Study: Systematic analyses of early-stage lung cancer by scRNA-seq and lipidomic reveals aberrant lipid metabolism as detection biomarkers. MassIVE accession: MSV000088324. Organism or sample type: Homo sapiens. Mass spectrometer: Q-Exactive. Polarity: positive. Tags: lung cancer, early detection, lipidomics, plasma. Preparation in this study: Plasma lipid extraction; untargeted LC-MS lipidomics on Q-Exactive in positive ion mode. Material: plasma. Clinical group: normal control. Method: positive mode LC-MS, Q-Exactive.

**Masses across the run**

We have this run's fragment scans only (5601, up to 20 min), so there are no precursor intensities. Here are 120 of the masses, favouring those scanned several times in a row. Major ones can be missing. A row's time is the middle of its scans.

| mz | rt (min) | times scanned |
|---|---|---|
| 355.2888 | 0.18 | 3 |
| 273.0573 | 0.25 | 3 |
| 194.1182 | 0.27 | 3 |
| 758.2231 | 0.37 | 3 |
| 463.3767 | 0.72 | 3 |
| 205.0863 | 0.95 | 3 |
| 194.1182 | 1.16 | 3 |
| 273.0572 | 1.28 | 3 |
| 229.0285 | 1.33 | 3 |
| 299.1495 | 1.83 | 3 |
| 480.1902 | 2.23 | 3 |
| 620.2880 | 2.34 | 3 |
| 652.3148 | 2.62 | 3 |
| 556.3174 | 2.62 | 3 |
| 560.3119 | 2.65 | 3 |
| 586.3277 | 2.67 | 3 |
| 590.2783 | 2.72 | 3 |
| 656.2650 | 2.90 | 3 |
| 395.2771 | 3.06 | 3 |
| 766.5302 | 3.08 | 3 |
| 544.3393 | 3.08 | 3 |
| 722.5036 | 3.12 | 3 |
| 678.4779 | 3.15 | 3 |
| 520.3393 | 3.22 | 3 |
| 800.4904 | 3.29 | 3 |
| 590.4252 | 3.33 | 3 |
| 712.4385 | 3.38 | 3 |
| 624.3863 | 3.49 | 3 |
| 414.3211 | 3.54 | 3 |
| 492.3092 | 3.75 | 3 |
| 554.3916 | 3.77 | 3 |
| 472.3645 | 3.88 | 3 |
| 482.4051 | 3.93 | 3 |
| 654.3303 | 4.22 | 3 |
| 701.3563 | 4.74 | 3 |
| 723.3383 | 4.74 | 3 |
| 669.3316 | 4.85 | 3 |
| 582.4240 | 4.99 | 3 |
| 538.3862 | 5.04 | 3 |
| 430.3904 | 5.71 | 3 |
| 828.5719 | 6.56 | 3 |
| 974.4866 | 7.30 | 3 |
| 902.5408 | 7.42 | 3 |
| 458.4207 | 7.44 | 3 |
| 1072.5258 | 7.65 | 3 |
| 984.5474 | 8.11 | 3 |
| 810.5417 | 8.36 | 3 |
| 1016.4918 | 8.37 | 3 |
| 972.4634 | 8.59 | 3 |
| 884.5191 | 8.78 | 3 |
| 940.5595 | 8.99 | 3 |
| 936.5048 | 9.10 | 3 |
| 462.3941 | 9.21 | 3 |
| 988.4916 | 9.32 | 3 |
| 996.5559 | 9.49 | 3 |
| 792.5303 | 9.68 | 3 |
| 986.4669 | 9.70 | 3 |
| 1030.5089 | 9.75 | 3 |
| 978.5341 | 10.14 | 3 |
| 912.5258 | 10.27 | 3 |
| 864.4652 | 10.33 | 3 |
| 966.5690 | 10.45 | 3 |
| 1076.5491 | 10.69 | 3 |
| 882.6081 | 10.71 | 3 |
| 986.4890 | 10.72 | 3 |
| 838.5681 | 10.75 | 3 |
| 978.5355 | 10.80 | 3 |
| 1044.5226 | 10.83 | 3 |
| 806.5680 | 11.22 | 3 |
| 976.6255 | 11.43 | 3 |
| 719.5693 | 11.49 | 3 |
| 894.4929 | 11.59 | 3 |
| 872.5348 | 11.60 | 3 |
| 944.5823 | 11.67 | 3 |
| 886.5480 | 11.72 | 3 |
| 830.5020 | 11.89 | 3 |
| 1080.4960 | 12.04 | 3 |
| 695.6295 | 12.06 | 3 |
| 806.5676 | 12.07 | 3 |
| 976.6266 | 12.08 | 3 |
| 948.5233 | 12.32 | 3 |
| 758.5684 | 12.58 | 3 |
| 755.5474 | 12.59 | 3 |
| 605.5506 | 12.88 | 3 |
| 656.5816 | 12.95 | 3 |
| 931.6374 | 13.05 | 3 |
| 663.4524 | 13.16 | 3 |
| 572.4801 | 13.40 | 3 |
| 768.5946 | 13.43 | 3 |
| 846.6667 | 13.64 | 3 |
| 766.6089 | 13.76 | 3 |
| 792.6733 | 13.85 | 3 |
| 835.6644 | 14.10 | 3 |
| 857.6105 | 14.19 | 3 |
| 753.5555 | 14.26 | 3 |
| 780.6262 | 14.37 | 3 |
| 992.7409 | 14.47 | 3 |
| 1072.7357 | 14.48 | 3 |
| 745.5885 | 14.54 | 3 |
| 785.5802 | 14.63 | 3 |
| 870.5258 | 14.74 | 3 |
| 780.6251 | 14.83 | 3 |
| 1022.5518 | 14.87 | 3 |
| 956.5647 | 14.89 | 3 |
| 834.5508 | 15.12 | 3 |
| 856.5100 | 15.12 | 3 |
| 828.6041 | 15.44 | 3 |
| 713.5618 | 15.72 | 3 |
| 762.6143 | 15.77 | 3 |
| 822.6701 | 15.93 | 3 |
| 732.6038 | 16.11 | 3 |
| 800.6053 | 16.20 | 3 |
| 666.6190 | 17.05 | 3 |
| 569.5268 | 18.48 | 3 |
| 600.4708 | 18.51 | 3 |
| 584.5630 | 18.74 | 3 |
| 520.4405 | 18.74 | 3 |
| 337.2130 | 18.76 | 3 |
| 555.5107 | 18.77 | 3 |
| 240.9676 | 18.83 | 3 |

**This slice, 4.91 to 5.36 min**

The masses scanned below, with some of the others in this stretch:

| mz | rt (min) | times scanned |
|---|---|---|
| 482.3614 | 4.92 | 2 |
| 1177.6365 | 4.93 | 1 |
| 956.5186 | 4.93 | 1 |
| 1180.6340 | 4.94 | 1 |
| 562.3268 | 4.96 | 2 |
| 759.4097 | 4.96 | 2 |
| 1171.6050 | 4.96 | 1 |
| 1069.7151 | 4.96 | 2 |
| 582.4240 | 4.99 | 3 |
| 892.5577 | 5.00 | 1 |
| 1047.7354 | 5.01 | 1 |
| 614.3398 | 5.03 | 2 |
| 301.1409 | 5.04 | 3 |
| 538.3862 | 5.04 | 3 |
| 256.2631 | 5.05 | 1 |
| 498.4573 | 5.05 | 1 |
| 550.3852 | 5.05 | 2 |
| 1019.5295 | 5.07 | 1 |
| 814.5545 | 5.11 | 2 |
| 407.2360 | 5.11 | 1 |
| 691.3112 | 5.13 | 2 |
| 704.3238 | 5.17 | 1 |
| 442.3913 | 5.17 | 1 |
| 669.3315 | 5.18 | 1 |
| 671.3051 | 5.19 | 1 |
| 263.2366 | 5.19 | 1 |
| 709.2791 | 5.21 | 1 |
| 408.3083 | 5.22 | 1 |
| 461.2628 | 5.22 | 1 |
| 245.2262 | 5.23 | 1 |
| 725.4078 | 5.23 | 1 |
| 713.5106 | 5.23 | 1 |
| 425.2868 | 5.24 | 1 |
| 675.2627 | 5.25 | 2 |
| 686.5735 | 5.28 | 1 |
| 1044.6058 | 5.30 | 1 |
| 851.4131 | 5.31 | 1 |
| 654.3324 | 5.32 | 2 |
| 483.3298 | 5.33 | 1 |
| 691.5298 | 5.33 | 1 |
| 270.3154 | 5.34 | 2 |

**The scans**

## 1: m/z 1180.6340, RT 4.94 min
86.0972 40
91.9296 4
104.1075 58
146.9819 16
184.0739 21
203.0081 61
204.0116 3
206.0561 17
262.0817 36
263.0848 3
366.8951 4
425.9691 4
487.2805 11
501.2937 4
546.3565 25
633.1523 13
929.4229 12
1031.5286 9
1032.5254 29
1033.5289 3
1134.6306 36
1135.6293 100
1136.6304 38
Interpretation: Losses from the precursor: CH2O2 to 1134.6306. By mass alone: 104.1075 C5H14NO+, 86.0972 C5H12N+. Often a marker: 104.1075 (choline); isomers are possible.

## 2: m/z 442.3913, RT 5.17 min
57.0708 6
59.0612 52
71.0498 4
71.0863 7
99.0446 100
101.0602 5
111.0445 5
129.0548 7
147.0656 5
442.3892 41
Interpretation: By mass alone: 71.0863 C5H11+, 59.0612 C2H7N2+, 57.0708 C4H9+.

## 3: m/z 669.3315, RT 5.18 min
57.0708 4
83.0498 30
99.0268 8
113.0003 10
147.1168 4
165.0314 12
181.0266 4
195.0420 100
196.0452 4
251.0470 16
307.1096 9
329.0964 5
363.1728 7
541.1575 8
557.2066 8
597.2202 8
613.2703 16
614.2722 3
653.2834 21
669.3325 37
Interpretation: Tentative composition C34H55O9P2+. A better scan would help confirm this.
Peak formulas, by exact mass: 57.0708: C4H9+; 83.0498: C5H7O+; 113.0003: CH6O4P+; 165.0314: C5H10O4P+; 195.0420: C6H12O5P+; 557.2066: C26H39O9P2+; 613.2703: C30H47O9P2+ loss of C4H8; 669.3325: C34H55O9P2+ (precursor)
Chance of each structure for C34H54O9P2 [M+H]+: COP(=O)(OCC1(CO)COP(=O)(Oc2ccc(C(C)(C)C)cc2C(C)(C)C)OC1)Oc1ccc(C(C)(C)C)cc1C(C)(C)C (in silico), p=0.12; something else, p=0.88

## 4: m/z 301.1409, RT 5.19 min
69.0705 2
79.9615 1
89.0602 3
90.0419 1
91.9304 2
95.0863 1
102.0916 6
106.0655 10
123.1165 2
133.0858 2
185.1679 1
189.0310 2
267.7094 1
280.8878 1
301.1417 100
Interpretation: By mass alone: 106.0655 C7H8N+, 95.0863 C7H11+, 89.0602 C4H9O2+, 69.0705 C5H9+. Often a marker: 89.0602 (polyethylene glycol unit); isomers are possible.

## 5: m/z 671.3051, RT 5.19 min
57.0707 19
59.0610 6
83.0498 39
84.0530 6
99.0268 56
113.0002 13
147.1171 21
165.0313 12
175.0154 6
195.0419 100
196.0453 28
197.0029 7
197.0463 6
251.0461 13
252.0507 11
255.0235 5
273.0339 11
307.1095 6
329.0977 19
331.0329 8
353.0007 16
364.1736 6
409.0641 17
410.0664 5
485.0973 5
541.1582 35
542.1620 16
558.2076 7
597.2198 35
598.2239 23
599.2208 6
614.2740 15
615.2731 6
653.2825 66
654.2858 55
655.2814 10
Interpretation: By mass alone: 147.1171 C11H15+, 59.0610 C2H7N2+, 57.0707 C4H9+.

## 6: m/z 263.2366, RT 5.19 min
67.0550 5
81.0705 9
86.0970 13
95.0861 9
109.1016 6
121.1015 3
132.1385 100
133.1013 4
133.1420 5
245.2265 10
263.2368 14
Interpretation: Losses from the precursor: H2O to 245.2265. By mass alone: 109.1016 C8H13+, 95.0861 C7H11+, 81.0705 C6H9+, 67.0550 C5H7+.

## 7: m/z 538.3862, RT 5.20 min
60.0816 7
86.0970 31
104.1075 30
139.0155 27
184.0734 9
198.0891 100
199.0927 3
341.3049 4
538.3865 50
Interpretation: C27H57NO7P+; most likely C27H56NO7P as [M+H]+. No structure assigned. Likely class: Glycerophospholipids.
Peak formulas, by exact mass: 60.0816: C3H10N+; 86.0970: C5H12N+; 104.1075: C5H14NO+; 139.0155: C3H8O4P+; 198.0891: C6H17NO4P+; 341.3049: C21H41O3+; 538.3865: C27H57NO7P+ (precursor)
Chance of each structure: CCCCCCCCCCCCCCCCOCC(COP(=O)(OC)OCC[N+](C)(C)C)OC(C)=O as [M]+, p=0.12; CCCCCCCCCCCCCCCCCC(=O)OCC(O)COP(=O)([O-])OCCC[N+](C)(C)C as [M+H]+, p=0.05; CCCCCCCCCCCCCCCCCC(=O)OCC(COP(=O)(O)OCC[N+](C)(C)C)OC as [M+H]+, p=0.03; something else, p=0.80

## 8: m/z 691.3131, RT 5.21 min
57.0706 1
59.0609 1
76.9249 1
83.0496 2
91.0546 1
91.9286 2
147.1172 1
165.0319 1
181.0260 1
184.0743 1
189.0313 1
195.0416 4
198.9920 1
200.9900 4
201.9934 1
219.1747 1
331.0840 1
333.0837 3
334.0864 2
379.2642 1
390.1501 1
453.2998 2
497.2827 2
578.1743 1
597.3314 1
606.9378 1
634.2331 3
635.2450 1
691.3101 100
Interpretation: By mass alone: 147.1172 C11H15+, 91.0546 C7H7+, 59.0609 C2H7N2+, 57.0706 C4H9+.

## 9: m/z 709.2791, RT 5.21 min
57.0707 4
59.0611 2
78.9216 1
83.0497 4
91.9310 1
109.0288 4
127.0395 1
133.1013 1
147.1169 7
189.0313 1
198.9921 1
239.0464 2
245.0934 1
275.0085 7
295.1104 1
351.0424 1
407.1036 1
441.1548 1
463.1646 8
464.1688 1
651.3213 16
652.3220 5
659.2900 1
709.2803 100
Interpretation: By mass alone: 59.0611 C2H7N2+, 57.0707 C4H9+.

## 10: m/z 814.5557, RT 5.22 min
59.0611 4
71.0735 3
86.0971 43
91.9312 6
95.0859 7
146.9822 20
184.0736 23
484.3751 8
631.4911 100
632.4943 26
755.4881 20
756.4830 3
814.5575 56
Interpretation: Likely the lipid PC 34:1;O2 (C42H82NO10P, [M+Na]+).
Peak formulas, by exact mass: 86.0971: C5H12N+; 95.0859: C7H11+; 146.9822: C2H5NaO4P+; 755.4881: C39H73NaO10P+ loss of C3H9N; 814.5575: C42H82NNaO10P+ (precursor)

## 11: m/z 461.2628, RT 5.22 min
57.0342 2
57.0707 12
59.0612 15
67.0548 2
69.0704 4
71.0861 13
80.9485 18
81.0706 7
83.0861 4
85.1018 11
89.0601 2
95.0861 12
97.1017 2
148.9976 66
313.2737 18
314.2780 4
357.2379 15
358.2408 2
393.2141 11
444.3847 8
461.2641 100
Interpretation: C21H43NaO7P+; most likely C21H43O7P as [M+Na]+. No structure assigned.
Peak formulas, by exact mass: 57.0707: C4H9+; 69.0704: C5H9+; 71.0861: C5H11+; 81.0706: C6H9+; 83.0861: C6H11+; 85.1018: C6H13+; 95.0861: C7H11+; 148.9976: C2H7NaO4P+; 313.2737: C19H37O3+; 461.2641: C21H43NaO7P+ (precursor)

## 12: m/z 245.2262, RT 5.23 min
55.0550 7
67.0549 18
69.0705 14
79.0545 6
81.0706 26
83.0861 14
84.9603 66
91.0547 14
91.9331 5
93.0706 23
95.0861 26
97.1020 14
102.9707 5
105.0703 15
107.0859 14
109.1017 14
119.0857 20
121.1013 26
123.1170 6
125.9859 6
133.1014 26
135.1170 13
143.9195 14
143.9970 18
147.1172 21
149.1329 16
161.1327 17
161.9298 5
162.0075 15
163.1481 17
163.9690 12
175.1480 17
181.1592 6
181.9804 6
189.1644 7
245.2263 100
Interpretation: Composition C18H29+; not identified further.
Peak formulas, by exact mass: 55.0550: C4H7+; 67.0549: C5H7+; 69.0705: C5H9+; 79.0545: C6H7+; 81.0706: C6H9+; 83.0861: C6H11+; 91.0547: C7H7+; 93.0706: C7H9+; 95.0861: C7H11+; 97.1020: C7H13+; 105.0703: C8H9+; 107.0859: C8H11+; 109.1017: C8H13+; 119.0857: C9H11+; 121.1013: C9H13+; 123.1170: C9H15+; 133.1014: C10H13+; 135.1170: C10H15+; 147.1172: C11H15+ loss of C7H14; 149.1329: C11H17+ loss of C7H12; 161.1327: C12H17+ loss of C6H12; 163.1481: C12H19+ loss of C6H10; 175.1480: C13H19+ loss of C5H10; 189.1644: C14H21+ loss of C4H8; 245.2263: C18H29+ (precursor)

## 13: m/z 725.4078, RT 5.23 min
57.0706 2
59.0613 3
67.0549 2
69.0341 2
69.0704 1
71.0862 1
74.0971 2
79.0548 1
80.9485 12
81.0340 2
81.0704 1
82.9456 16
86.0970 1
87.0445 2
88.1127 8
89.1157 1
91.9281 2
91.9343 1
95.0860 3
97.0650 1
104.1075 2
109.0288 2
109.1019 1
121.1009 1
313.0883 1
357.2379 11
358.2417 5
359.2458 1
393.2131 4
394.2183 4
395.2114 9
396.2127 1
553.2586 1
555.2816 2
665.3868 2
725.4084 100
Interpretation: Tentative composition C36H62NaO13+. Another ion of the same compound would help confirm this.

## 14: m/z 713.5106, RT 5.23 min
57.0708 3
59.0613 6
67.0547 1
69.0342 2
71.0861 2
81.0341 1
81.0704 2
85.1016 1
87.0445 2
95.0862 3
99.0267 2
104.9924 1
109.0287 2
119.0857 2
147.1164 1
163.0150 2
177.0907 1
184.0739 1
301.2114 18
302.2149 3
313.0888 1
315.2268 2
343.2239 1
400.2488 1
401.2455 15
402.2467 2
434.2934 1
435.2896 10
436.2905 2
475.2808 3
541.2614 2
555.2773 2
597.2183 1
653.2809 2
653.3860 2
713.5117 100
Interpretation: By mass alone: 119.0857 C9H11+, 95.0862 C7H11+, 87.0445 C4H7O2+, 85.1016 C6H13+, 81.0704 C6H9+, 71.0861 C5H11+, 59.0613 C2H7N2+, 57.0708 C4H9+.

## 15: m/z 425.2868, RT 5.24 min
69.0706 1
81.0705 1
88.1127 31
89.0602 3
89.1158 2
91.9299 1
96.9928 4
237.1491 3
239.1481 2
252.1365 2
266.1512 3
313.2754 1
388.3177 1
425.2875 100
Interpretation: By mass alone: 89.0602 C4H9O2+, 88.1127 C5H14N+.

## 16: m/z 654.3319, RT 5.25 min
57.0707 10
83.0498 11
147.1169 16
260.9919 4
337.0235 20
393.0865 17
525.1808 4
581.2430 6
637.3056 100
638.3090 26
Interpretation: Tentatively CC(C)(C)c1ccc(OP2(=O)OCC3(CO2)COP(=O)(Oc2ccc(C(C)(C)C)cc2C(C)(C)C)OC3)c(C(C)(C)C)c1 (C33H50O8P2, [M+NH4]+).
Peak formulas, by exact mass: 57.0707: C4H9+; 83.0498: C5H7O+; 147.1169: C11H15+; 393.0865: C15H23O8P2+; 525.1808: C25H35O8P2+; 581.2430: C29H43O8P2+ loss of C4H11N; 637.3056: C33H51O8P2+ loss of NH3
Chance of each structure for C33H50O8P2 [M+NH4]+: CC(C)(C)c1ccc(OP2(=O)OCC3(CO2)COP(=O)(Oc2ccc(C(C)(C)C)cc2C(C)(C)C)OC3)c(C(C)(C)C)c1, p=0.62; something else, p=0.38

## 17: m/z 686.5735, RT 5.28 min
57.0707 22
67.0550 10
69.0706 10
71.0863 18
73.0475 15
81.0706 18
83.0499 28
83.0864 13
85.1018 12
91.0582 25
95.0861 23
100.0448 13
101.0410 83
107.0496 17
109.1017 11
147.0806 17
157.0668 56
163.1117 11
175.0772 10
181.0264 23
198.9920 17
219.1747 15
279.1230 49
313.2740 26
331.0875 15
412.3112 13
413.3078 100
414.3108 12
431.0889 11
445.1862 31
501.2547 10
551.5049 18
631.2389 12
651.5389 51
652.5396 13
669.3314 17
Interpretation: [M+NH4]+ of DG 16:0_24:6, C43H72O5 (rule-based lipid annotation). Chain lengths come from the fragments; sn-positions and double-bond positions are open.
Peak formulas, by exact mass: 57.0707: C4H9+; 67.0550: C5H7+; 69.0706: C5H9+; 71.0863: C5H11+; 81.0706: C6H9+; 83.0499: C5H7O+; 83.0864: C6H11+; 85.1018: C6H13+; 95.0861: C7H11+; 107.0496: C7H7O+; 109.1017: C8H13+; 147.0806: C10H11O+; 163.1117: C11H15O+; 175.0772: C11H11O2+; 219.1747: C15H23O+; 279.1230: C15H19O5+; 313.2740: C19H37O3+; 413.3078: C27H41O3+; 551.5049: C35H67O4+; 651.5389: C43H71O4+ loss of H2O + NH3

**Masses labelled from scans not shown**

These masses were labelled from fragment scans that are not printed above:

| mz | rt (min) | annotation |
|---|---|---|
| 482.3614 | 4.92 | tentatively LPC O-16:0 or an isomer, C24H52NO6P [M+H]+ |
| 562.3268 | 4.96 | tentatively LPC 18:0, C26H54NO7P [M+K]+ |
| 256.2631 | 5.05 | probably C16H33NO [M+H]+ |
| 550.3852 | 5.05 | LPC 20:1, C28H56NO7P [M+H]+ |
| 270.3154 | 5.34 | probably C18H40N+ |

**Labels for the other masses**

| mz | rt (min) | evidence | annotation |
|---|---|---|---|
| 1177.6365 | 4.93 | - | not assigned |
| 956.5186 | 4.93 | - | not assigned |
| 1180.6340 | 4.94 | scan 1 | not assigned |
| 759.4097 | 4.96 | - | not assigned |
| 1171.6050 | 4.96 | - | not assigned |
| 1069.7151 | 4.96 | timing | probably [2M+Na]+ of the molecule that gives 562.3268 (tentatively LPC 18:0) |
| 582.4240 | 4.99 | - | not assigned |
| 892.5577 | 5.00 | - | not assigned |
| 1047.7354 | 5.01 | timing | probably [2M+H]+ of the molecule that gives 562.3268 (tentatively LPC 18:0) |
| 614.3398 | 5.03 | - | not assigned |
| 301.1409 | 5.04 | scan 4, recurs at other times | not assigned (perhaps background, or a peak's tail) |
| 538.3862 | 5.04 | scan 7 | probably C27H56NO7P [M+H]+ |
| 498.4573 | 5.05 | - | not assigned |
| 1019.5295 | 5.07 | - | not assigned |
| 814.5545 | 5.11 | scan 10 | likely PC 34:1;O2, C42H82NO10P [M+Na]+ |
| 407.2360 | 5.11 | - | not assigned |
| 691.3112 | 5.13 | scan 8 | not assigned |
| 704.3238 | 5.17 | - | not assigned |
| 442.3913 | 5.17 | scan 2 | not assigned |
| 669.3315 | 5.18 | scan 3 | tentatively C34H55O9P2+ |
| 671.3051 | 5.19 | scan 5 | not assigned |
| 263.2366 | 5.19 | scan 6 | not assigned |
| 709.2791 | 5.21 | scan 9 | not assigned |
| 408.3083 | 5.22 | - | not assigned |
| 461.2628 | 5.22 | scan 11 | probably C21H43O7P [M+Na]+ |
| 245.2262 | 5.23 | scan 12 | C18H29+ |
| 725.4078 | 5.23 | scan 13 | tentatively C36H62NaO13+ |
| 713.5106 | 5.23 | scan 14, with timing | probably [M+2Na-H]+ of the molecule that gives 686.5735 (DG 16:0_24:6) |
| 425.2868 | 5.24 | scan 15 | not assigned |
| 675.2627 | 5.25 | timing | probably [M+K]+ of the molecule that gives 654.3324 (C33H50O8P2), usually a lab contaminant |
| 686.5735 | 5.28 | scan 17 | DG 16:0_24:6, C43H72O5 [M+NH4]+ |
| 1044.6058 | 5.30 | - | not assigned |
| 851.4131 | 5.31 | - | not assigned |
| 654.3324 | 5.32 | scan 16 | tentatively CC(C)(C)c1ccc(OP2(=O)OCC3(CO2)COP(=O)(Oc2ccc(C(C)(C)C)cc2C(C)(C)C)OC3)c(C(C)(C)C)c1, C33H50O8P2 [M+NH4]+, usually a lab contaminant |
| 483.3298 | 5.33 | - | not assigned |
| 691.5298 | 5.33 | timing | probably [M+Na]+ of the molecule that gives 686.5735 (DG 16:0_24:6) |

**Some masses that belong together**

- At 4.96 min, 3 masses probably come from one molecule, tentatively LPC 18:0 (C26H54NO7P): 562.3268 [M+K]+, 1047.7354 [2M+H]+ and 1069.7151 [2M+Na]+.
- At 5.28 min, 3 masses probably come from one molecule, DG 16:0_24:6 (C43H72O5): 686.5735 [M+NH4]+, 691.5298 [M+Na]+ and 713.5106 [M+2Na-H]+.
- At 5.32 min, 2 masses probably come from one molecule, tentatively CC(C)(C)c1ccc(OP2(=O)OCC3(CO2)COP(=O)(Oc2ccc(C(C)(C)C)cc2C(C)(C)C)OC3)c(C(C)(C)C)c1 (C33H50O8P2), usually a lab contaminant: 654.3324 [M+NH4]+ and 675.2627 [M+K]+.